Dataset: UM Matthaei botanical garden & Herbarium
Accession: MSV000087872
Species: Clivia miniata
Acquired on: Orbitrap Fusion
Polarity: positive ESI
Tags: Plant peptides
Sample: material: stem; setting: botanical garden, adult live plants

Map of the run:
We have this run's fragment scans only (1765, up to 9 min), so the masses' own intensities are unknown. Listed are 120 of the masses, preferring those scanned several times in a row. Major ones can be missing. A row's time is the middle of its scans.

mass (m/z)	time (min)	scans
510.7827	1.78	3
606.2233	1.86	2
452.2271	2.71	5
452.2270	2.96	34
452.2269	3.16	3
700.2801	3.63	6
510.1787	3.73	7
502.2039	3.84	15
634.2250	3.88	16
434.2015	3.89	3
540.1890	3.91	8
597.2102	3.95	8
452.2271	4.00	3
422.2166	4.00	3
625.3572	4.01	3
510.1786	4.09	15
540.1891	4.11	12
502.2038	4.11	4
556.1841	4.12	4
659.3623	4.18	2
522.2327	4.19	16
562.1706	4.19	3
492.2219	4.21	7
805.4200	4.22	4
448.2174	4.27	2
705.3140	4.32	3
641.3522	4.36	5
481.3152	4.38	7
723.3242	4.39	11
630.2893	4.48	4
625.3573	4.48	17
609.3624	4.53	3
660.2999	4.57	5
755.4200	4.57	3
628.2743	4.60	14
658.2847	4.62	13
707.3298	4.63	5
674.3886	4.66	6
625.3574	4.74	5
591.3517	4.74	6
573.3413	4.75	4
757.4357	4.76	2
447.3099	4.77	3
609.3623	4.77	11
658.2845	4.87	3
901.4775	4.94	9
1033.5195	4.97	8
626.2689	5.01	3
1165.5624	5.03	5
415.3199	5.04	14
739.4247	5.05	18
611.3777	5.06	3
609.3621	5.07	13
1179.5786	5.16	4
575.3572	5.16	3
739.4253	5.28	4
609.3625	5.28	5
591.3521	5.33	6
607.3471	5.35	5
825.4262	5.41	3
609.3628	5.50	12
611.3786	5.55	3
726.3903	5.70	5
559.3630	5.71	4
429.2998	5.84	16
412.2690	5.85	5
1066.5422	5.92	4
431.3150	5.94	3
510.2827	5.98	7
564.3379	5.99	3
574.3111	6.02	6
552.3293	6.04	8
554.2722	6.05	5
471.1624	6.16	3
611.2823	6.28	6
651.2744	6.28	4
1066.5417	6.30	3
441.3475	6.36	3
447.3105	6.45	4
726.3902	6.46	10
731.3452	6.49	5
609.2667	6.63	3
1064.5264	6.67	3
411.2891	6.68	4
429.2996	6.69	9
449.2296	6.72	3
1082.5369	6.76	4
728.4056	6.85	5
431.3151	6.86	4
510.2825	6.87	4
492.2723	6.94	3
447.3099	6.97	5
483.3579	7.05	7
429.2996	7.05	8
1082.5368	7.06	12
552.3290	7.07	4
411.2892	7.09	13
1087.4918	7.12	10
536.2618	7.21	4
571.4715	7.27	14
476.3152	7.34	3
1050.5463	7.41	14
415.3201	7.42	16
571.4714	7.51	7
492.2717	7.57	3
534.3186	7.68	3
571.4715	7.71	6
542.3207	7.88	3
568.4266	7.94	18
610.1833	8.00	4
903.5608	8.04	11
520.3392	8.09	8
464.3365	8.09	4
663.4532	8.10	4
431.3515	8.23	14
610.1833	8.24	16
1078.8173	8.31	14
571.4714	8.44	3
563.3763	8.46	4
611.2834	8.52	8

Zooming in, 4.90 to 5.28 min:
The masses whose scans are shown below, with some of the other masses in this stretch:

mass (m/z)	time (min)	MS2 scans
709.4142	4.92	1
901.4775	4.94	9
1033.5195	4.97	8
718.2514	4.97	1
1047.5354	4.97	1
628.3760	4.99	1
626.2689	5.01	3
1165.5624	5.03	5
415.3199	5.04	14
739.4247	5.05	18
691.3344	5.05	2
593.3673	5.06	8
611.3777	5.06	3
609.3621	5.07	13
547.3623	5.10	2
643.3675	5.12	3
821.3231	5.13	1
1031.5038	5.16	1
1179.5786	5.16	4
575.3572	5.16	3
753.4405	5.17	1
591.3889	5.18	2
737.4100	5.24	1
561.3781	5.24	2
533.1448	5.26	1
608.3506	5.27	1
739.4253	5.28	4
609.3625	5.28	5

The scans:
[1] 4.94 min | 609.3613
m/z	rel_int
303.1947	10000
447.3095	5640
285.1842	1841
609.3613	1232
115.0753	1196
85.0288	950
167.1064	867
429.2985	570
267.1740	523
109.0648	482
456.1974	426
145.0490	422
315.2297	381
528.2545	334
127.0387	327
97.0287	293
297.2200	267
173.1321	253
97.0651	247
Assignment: Likely formula C33H52O10 ([M+H]+, ion C33H53O10+). Estimated probability 0.78.
Annotated peaks:
609.3613: precursor
447.3095: C27H43O5+ loss of C6H10O5
429.2985: C27H41O4+ loss of C6H12O6
303.1947: C19H27O3+
285.1842: C19H25O2+
267.1740: C19H23O+
167.1064: C10H15O2+
145.0490: C6H9O4+
115.0753: C6H11O2+
109.0648: C7H9O+
85.0288: C4H5O2+

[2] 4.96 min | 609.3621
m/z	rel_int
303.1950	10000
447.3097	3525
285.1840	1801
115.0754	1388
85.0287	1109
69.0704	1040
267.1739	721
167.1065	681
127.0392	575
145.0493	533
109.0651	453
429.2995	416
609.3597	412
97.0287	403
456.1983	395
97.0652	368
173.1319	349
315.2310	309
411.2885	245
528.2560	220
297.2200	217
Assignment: Likely formula C33H52O10 ([M+H]+, ion C33H53O10+). Estimated probability 0.78.
Annotated peaks:
609.3597: precursor
447.3097: C27H43O5+ loss of C6H10O5
429.2995: C27H41O4+ loss of C6H12O6
303.1950: C19H27O3+
285.1840: C19H25O2+
267.1739: C19H23O+
167.1065: C10H15O2+
145.0493: C6H9O4+
127.0392: C6H7O3+
115.0754: C6H11O2+
109.0651: C7H9O+
97.0287: C5H5O2+
85.0287: C4H5O2+
69.0704: C5H9+

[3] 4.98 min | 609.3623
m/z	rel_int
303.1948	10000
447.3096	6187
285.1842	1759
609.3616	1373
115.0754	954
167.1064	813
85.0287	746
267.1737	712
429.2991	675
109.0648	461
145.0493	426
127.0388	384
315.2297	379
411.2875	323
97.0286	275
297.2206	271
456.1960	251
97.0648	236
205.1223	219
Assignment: Likely formula C33H52O10 ([M+H]+, ion C33H53O10+). Estimated probability 0.78.
Annotated peaks:
609.3616: precursor
447.3096: C27H43O5+ loss of C6H10O5
429.2991: C27H41O4+ loss of C6H12O6
303.1948: C19H27O3+
285.1842: C19H25O2+
267.1737: C19H23O+
167.1064: C10H15O2+
145.0493: C6H9O4+
115.0754: C6H11O2+
109.0648: C7H9O+
85.0287: C4H5O2+

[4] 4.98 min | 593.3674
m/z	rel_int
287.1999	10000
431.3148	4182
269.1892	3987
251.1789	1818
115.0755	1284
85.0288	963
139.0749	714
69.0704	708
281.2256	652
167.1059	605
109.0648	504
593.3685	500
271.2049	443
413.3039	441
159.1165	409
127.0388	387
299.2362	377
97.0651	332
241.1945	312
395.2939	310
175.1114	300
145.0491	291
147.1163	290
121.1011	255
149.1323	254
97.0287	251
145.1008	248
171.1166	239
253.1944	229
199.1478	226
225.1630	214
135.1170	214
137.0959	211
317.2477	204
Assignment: Likely formula C33H52O9 ([M+H]+, ion C33H53O9+). Estimated probability 0.74. Likely class: Steroids and steroid derivatives.
Annotated peaks:
593.3685: precursor
431.3148: C27H43O4+ loss of C6H10O5
413.3039: C27H41O3+ loss of C6H12O6
287.1999: C19H27O2+
281.2256: C21H29+
271.2049: C19H27O+
269.1892: C19H25O+
251.1789: C19H23+
167.1059: C10H15O2+
159.1165: C12H15+
139.0749: C8H11O2+
115.0755: C6H11O2+
109.0648: C7H9O+
85.0288: C4H5O2+
69.0704: C5H9+

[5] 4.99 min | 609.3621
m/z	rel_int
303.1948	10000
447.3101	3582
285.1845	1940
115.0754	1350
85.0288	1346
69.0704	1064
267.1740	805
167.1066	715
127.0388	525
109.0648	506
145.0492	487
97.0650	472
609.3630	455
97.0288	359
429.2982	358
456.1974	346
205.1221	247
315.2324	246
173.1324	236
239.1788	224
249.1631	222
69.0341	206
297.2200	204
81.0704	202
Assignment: Likely formula C33H52O10 ([M+H]+, ion C33H53O10+). Estimated probability 0.78.
Annotated peaks:
609.3630: precursor
447.3101: C27H43O5+ loss of C6H10O5
303.1948: C19H27O3+
285.1845: C19H25O2+
267.1740: C19H23O+
167.1066: C10H15O2+
145.0492: C6H9O4+
127.0388: C6H7O3+
115.0754: C6H11O2+
109.0648: C7H9O+
97.0650: C6H9O+
85.0288: C4H5O2+
69.0704: C5H9+

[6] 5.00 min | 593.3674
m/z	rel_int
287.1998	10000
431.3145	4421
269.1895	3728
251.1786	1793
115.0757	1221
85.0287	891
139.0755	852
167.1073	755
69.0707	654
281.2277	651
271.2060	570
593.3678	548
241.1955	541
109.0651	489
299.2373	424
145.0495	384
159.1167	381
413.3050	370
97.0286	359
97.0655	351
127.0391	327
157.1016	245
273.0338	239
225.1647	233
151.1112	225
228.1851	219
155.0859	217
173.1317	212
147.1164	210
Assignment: Likely formula C33H52O9 ([M+H]+, ion C33H53O9+). Estimated probability 0.74. Likely class: Steroids and steroid derivatives.
Annotated peaks:
593.3678: precursor
431.3145: C27H43O4+ loss of C6H10O5
299.2373: C21H31O+
287.1998: C19H27O2+
281.2277: C21H29+
271.2060: C19H27O+
269.1895: C19H25O+
251.1786: C19H23+
241.1955: C18H25+
167.1073: C10H15O2+
139.0755: C8H11O2+
115.0757: C6H11O2+
109.0651: C7H9O+
85.0287: C4H5O2+
69.0707: C5H9+

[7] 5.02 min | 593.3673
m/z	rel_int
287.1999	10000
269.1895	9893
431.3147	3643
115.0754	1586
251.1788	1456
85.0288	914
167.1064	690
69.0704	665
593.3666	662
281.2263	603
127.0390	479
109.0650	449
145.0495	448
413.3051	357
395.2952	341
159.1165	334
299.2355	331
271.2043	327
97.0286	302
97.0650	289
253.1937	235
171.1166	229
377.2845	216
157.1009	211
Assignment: Likely formula C33H52O9 ([M+H]+, ion C33H53O9+). Estimated probability 0.74. Likely class: Steroids and steroid derivatives.
Annotated peaks:
593.3666: precursor
431.3147: C27H43O4+ loss of C6H10O5
287.1999: C19H27O2+
281.2263: C21H29+
269.1895: C19H25O+
251.1788: C19H23+
167.1064: C10H15O2+
145.0495: C6H9O4+
127.0390: C6H7O3+
115.0754: C6H11O2+
109.0650: C7H9O+
85.0288: C4H5O2+
69.0704: C5H9+

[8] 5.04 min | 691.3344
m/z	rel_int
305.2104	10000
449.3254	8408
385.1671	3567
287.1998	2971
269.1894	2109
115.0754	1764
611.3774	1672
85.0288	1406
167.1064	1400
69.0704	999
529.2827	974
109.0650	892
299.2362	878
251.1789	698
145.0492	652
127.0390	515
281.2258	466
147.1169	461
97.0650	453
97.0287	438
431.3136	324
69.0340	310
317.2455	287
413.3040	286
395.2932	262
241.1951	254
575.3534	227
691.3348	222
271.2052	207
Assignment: Likely formula C33H54O13S ([M+H]+, ion C33H55O13S+). Estimated probability 0.77. Likely class: Steroids and steroid derivatives.
Annotated peaks:
691.3348: precursor
611.3774: C33H55O10+ loss of SO3
529.2827: C27H45O8S+ loss of C6H10O5
385.1671: C19H29O6S+
305.2104: C19H29O3+
299.2362: C21H31O+
287.1998: C19H27O2+
281.2258: C21H29+
269.1894: C19H25O+
251.1789: C19H23+
167.1064: C10H15O2+
147.1169: C11H15+
145.0492: C6H9O4+
127.0390: C6H7O3+
115.0754: C6H11O2+
109.0650: C7H9O+
97.0650: C6H9O+
97.0287: C5H5O2+
85.0288: C4H5O2+
69.0704: C5H9+

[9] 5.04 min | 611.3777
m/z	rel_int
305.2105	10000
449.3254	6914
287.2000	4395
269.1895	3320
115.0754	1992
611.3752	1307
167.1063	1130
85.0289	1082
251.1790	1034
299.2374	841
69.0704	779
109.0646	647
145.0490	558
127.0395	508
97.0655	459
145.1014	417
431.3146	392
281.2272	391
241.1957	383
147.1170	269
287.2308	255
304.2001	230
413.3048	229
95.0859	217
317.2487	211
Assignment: Likely formula C33H54O10 ([M+H]+, ion C33H55O10+). Estimated probability 0.87.
Annotated peaks:
611.3752: precursor
449.3254: C27H45O5+ loss of C6H10O5
305.2105: C19H29O3+
299.2374: C21H31O+
287.2000: C19H27O2+
269.1895: C19H25O+
251.1790: C19H23+
167.1063: C10H15O2+
145.1014: C11H13+
145.0490: C6H9O4+
127.0395: C6H7O3+
115.0754: C6H11O2+
109.0646: C7H9O+
97.0655: C6H9O+
85.0289: C4H5O2+
69.0704: C5H9+

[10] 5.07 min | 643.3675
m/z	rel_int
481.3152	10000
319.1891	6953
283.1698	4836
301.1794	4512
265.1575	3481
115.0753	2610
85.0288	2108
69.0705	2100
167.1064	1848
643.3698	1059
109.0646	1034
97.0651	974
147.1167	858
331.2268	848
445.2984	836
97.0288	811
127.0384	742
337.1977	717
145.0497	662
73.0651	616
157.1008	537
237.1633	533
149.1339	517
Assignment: Likely formula C33H54O12 ([M+H]+, ion C33H55O12+). Estimated probability 0.99.
Annotated peaks:
643.3698: precursor
481.3152: C27H45O7+ loss of C6H10O5
331.2268: C21H31O3+
319.1891: C19H27O4+
301.1794: C19H25O3+
283.1698: C19H23O2+
237.1633: C18H21+
167.1064: C10H15O2+
157.1008: C12H13+
147.1167: C11H15+
145.0497: C6H9O4+
127.0384: C6H7O3+
115.0753: C6H11O2+
109.0646: C7H9O+
97.0651: C6H9O+
97.0288: C5H5O2+
85.0288: C4H5O2+
73.0651: C4H9O+
69.0705: C5H9+

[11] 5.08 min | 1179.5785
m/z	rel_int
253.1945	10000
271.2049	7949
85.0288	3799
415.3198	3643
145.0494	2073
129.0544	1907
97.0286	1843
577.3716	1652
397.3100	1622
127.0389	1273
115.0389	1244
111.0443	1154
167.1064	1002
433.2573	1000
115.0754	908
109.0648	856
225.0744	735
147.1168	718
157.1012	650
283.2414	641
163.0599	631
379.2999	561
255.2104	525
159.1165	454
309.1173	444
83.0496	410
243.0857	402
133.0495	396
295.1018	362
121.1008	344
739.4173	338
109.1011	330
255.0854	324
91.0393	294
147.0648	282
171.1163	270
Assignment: Composition C56H91O26+; not identified further. Another ion of the same compound would help confirm this. Estimated probability 0.98.
Annotated peaks:
433.2573: C25H37O6+
415.3198: C27H43O3+
397.3100: C27H41O2+
379.2999: C27H39O+
309.1173: C12H21O9+
283.2414: C21H31+
271.2049: C19H27O+
255.2104: C19H27+
253.1945: C19H25+
243.0857: C11H15O6+
167.1064: C10H15O2+
163.0599: C6H11O5+
159.1165: C12H15+
157.1012: C12H13+
147.1168: C11H15+
145.0494: C6H9O4+
129.0544: C6H9O3+
127.0389: C6H7O3+
115.0754: C6H11O2+
115.0389: C5H7O3+
111.0443: C6H7O2+
109.0648: C7H9O+
97.0286: C5H5O2+
85.0288: C4H5O2+
83.0496: C5H7O+

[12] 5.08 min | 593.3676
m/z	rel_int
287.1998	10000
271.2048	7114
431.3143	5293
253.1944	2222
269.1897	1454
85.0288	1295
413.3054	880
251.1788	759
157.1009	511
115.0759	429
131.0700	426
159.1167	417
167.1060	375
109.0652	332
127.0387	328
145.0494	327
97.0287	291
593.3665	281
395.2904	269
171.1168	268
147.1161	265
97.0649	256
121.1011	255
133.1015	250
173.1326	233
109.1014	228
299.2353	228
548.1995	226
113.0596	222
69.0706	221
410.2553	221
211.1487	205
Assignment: Composition C33H53O9+; not identified further. Estimated probability 0.98.
Annotated peaks:
593.3665: precursor
431.3143: C27H43O4+ loss of C6H10O5
413.3054: C27H41O3+ loss of C6H12O6
287.1998: C19H27O2+
271.2048: C19H27O+
269.1897: C19H25O+
253.1944: C19H25+
251.1788: C19H23+
159.1167: C12H15+
157.1009: C12H13+
131.0700: C6H11O3+
115.0759: C6H11O2+
85.0288: C4H5O2+

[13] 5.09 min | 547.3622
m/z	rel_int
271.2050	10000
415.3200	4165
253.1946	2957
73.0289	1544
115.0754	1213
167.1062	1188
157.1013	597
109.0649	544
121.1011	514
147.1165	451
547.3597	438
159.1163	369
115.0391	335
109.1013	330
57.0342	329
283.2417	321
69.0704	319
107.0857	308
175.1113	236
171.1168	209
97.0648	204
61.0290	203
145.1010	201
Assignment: Likely formula C32H50O7 ([M+H]+, ion C32H51O7+). Estimated probability 0.89. Likely class: Steroids and steroid derivatives.
Chance of each structure for C32H50O7 [M+H]+:
CC1CCC2(OC1)OC1CC3C4CC=C5CC(OC6OCC(O)C(O)C6O)CCC5(C)C4CCC3(C)C1C2C: 30%
CC1CCC2(OC1)OC1CC3C4CC=C5CC(OC6OC(CO)C(O)C6O)CCC5(C)C4CCC3(C)C1C2C: 5%
not listed: 65%
Annotated peaks:
547.3597: precursor
415.3200: C27H43O3+ loss of C5H8O4
271.2050: C19H27O+
253.1946: C19H25+
167.1062: C10H15O2+
157.1013: C12H13+
147.1165: C11H15+
121.1011: C9H13+
115.0754: C6H11O2+
109.0649: C7H9O+
73.0289: C3H5O2+

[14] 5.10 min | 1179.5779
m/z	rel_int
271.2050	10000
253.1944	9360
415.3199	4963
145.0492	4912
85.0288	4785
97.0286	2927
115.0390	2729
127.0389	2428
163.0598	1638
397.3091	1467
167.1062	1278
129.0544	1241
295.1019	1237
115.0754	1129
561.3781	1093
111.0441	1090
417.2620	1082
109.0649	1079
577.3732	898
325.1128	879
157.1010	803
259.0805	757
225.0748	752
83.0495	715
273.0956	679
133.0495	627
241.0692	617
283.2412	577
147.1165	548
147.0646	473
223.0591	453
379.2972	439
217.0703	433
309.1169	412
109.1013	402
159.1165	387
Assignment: Composition C56H91O26+; not identified further. Another ion of the same compound would help confirm this. Estimated probability 0.98.
Annotated peaks:
417.2620: C25H37O5+
415.3199: C27H43O3+
397.3091: C27H41O2+
325.1128: C12H21O10+
309.1169: C12H21O9+
295.1019: C11H19O9+
283.2412: C21H31+
271.2050: C19H27O+
259.0805: C11H15O7+
253.1944: C19H25+
225.0748: C11H13O5+
217.0703: C9H13O6+
167.1062: C10H15O2+
163.0598: C6H11O5+
157.1010: C12H13+
147.1165: C11H15+
147.0646: C6H11O4+
145.0492: C6H9O4+
133.0495: C5H9O4+
129.0544: C6H9O3+
127.0389: C6H7O3+
115.0754: C6H11O2+
115.0390: C5H7O3+
111.0441: C6H7O2+
109.1013: C8H13+
109.0649: C7H9O+
97.0286: C5H5O2+
85.0288: C4H5O2+
83.0495: C5H7O+

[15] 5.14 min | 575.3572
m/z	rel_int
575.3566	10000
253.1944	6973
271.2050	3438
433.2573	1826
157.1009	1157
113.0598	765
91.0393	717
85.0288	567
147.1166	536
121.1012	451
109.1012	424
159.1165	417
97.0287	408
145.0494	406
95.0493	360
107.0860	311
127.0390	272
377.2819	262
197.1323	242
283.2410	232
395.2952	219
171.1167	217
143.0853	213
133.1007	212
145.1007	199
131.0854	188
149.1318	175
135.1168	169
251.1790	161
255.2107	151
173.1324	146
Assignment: Composition C33H51O8+; not identified further. Estimated probability 1.00.
Annotated peaks:
575.3566: precursor
433.2573: C25H37O6+ loss of C8H14O2
271.2050: C19H27O+
253.1944: C19H25+
159.1165: C12H15+
157.1009: C12H13+
147.1166: C11H15+
145.0494: C6H9O4+
121.1012: C9H13+
113.0598: C6H9O2+
109.1012: C8H13+
107.0860: C8H11+
97.0287: C5H5O2+
95.0493: C6H7O+
91.0393: C3H7O3+
85.0288: C4H5O2+

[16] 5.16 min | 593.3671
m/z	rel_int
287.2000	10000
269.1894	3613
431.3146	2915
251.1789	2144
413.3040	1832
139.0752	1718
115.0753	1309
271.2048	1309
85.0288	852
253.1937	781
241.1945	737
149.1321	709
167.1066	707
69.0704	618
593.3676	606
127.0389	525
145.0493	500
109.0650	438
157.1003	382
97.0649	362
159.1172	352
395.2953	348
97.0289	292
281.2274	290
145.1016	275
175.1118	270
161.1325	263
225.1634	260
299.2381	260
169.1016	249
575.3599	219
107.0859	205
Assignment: Likely formula C33H52O9 ([M+H]+, ion C33H53O9+). Estimated probability 0.73.
Annotated peaks:
593.3676: precursor
431.3146: C27H43O4+ loss of C6H10O5
413.3040: C27H41O3+ loss of C6H12O6
287.2000: C19H27O2+
271.2048: C19H27O+
269.1894: C19H25O+
251.1789: C19H23+
241.1945: C18H25+
167.1066: C10H15O2+
149.1321: C11H17+
145.0493: C6H9O4+
139.0752: C8H11O2+
127.0389: C6H7O3+
115.0753: C6H11O2+
109.0650: C7H9O+
85.0288: C4H5O2+
69.0704: C5H9+

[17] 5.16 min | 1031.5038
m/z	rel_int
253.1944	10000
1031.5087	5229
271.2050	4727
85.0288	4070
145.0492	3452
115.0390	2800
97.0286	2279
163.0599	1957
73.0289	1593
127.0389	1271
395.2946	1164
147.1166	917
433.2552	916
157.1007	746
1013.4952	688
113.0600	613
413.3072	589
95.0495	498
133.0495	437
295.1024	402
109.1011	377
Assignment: Tentative composition C50H79O22+. Estimated probability 0.81.
Chance of each structure:
C=C1CCC2(OC1)OC1CC3C4CC=C5CC(OC6OC(CO)C(OC7OC(CO)C(O)C(OC8OCC(O)C(O)C8O)C7OC7OC(CO)C(O)C(O)C7O)C(O)C6O)CCC5(C)C4CCC3(C)C1C2C as [M+H]+: 13%
C=C1CCC2(OC1)OC1CC3C4CC=C5CC(OC6OC(CO)C(OC7OC(CO)C(O)C(OC8OC(CO)C(O)C8O)C7OC7OC(CO)C(O)C(O)C7O)C(O)C6O)CCC5(C)C4CCC3(C)C1C2C as [M+H]+: 10%
CC(C)C=CC1(O)OC2CC3C4CC=C5CC(OC6OC(CO)C(OC7OC(CO)C(O)C(OC8OC(CO)C(O)C(O)C8O)C7O)C(O)C6OC6OC7OC7C(O)C6O)CCC5(C)C4CCC3(C)C2C1C as [M+H]+: 6%
CC1CCC2(OC1)OC1CC3(O)C4CC=C5CC(OC6OC(CO)C(OC7OC(CO)C(O)C(OC8OCC(O)C(O)C8O)C7OC7OC(CO)C(O)C(O)C7O)C(O)C6O)CCC5(C)C4CCC3(C)C1C2C as [M+H-H2O]+: 3%
not listed: 68%
Annotated peaks:
1031.5087: precursor
1013.4952: C50H77O21+ loss of H2O
433.2552: C32H33O+
413.3072: C27H41O3+
395.2946: C27H39O2+
295.1024: C11H19O9+
271.2050: C19H27O+
253.1944: C19H25+
163.0599: C6H11O5+
157.1007: C12H13+
147.1166: C11H15+
145.0492: C6H9O4+
133.0495: C5H9O4+
127.0389: C6H7O3+
115.0390: C5H7O3+
113.0600: C6H9O2+
97.0286: C5H5O2+
95.0495: C6H7O+
85.0288: C4H5O2+
73.0289: C3H5O2+

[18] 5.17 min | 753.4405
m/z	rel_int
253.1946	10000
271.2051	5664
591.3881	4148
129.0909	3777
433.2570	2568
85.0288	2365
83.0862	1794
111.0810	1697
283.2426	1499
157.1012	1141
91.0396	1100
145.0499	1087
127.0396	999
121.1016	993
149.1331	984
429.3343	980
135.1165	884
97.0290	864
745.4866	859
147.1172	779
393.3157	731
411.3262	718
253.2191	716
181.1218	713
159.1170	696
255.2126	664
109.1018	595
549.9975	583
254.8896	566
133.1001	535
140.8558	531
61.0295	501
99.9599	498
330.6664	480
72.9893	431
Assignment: Composition C40H65O13+; not identified further. Estimated probability 0.98.
Annotated peaks:
591.3881: C34H55O8+ loss of C6H10O5
433.2570: C25H37O6+
411.3262: C28H43O2+
393.3157: C28H41O+
283.2426: C21H31+
271.2051: C19H27O+
253.1946: C19H25+
181.1218: C11H17O2+
159.1170: C12H15+
157.1012: C12H13+
149.1331: C11H17+
147.1172: C11H15+
145.0499: C6H9O4+
135.1165: C10H15+
129.0909: C7H13O2+
127.0396: C6H7O3+
121.1016: C9H13+
111.0810: C7H11O+
109.1018: C8H13+
97.0290: C5H5O2+
91.0396: C3H7O3+
85.0288: C4H5O2+
83.0862: C6H11+

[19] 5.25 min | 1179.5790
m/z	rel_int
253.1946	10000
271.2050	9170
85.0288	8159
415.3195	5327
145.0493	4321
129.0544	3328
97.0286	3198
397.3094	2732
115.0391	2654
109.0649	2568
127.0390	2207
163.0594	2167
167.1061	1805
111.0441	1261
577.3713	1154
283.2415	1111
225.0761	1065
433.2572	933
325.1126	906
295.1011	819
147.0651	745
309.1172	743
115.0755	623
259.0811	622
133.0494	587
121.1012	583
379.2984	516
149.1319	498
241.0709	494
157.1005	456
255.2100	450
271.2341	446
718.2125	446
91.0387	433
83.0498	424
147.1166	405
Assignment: Composition C56H91O26+; not identified further. Another ion of the same compound would help confirm this. Estimated probability 0.98.
Annotated peaks:
433.2572: C25H37O6+
415.3195: C27H43O3+
397.3094: C27H41O2+
379.2984: C27H39O+
325.1126: C12H21O10+
309.1172: C12H21O9+
283.2415: C21H31+
271.2050: C19H27O+
259.0811: C11H15O7+
255.2100: C19H27+
253.1946: C19H25+
241.0709: C11H13O6+
225.0761: C11H13O5+
167.1061: C10H15O2+
163.0594: C6H11O5+
157.1005: C12H13+
149.1319: C11H17+
147.1166: C11H15+
147.0651: C6H11O4+
145.0493: C6H9O4+
133.0494: C5H9O4+
129.0544: C6H9O3+
127.0390: C6H7O3+
121.1012: C9H13+
115.0755: C6H11O2+
115.0391: C5H7O3+
111.0441: C6H7O2+
109.0649: C7H9O+
97.0286: C5H5O2+
91.0387: C3H7O3+
85.0288: C4H5O2+
83.0498: C5H7O+

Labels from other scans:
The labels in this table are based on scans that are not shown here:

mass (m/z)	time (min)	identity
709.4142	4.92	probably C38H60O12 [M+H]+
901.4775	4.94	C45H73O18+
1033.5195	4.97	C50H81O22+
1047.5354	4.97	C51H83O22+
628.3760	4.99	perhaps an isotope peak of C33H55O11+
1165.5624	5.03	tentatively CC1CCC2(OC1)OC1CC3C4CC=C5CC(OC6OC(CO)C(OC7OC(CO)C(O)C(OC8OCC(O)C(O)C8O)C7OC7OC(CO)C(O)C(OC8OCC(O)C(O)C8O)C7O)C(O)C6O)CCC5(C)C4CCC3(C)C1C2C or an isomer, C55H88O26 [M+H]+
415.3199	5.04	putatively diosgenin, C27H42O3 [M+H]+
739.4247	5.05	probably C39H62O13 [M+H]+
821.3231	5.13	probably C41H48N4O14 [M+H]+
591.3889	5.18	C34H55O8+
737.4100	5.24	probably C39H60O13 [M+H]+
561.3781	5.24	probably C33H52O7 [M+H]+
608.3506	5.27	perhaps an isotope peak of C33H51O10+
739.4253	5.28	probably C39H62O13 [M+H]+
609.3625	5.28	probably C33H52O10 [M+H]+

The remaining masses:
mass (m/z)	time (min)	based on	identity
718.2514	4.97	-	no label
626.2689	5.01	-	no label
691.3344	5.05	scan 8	probably C33H54O13S [M+H]+
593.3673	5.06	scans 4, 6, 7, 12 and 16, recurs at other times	probably C33H52O9 [M+H]+ (perhaps background, or a peak's tail)
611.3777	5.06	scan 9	probably C33H54O10 [M+H]+
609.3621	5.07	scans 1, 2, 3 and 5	probably C33H52O10 [M+H]+
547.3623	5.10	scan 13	probably C32H50O7 [M+H]+
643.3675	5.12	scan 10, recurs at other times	probably C33H54O12 [M+H]+ (perhaps background, or a peak's tail)
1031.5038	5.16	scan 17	tentatively C50H79O22+
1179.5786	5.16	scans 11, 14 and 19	probably C56H91O26+
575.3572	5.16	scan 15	C33H51O8+
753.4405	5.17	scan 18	C40H65O13+
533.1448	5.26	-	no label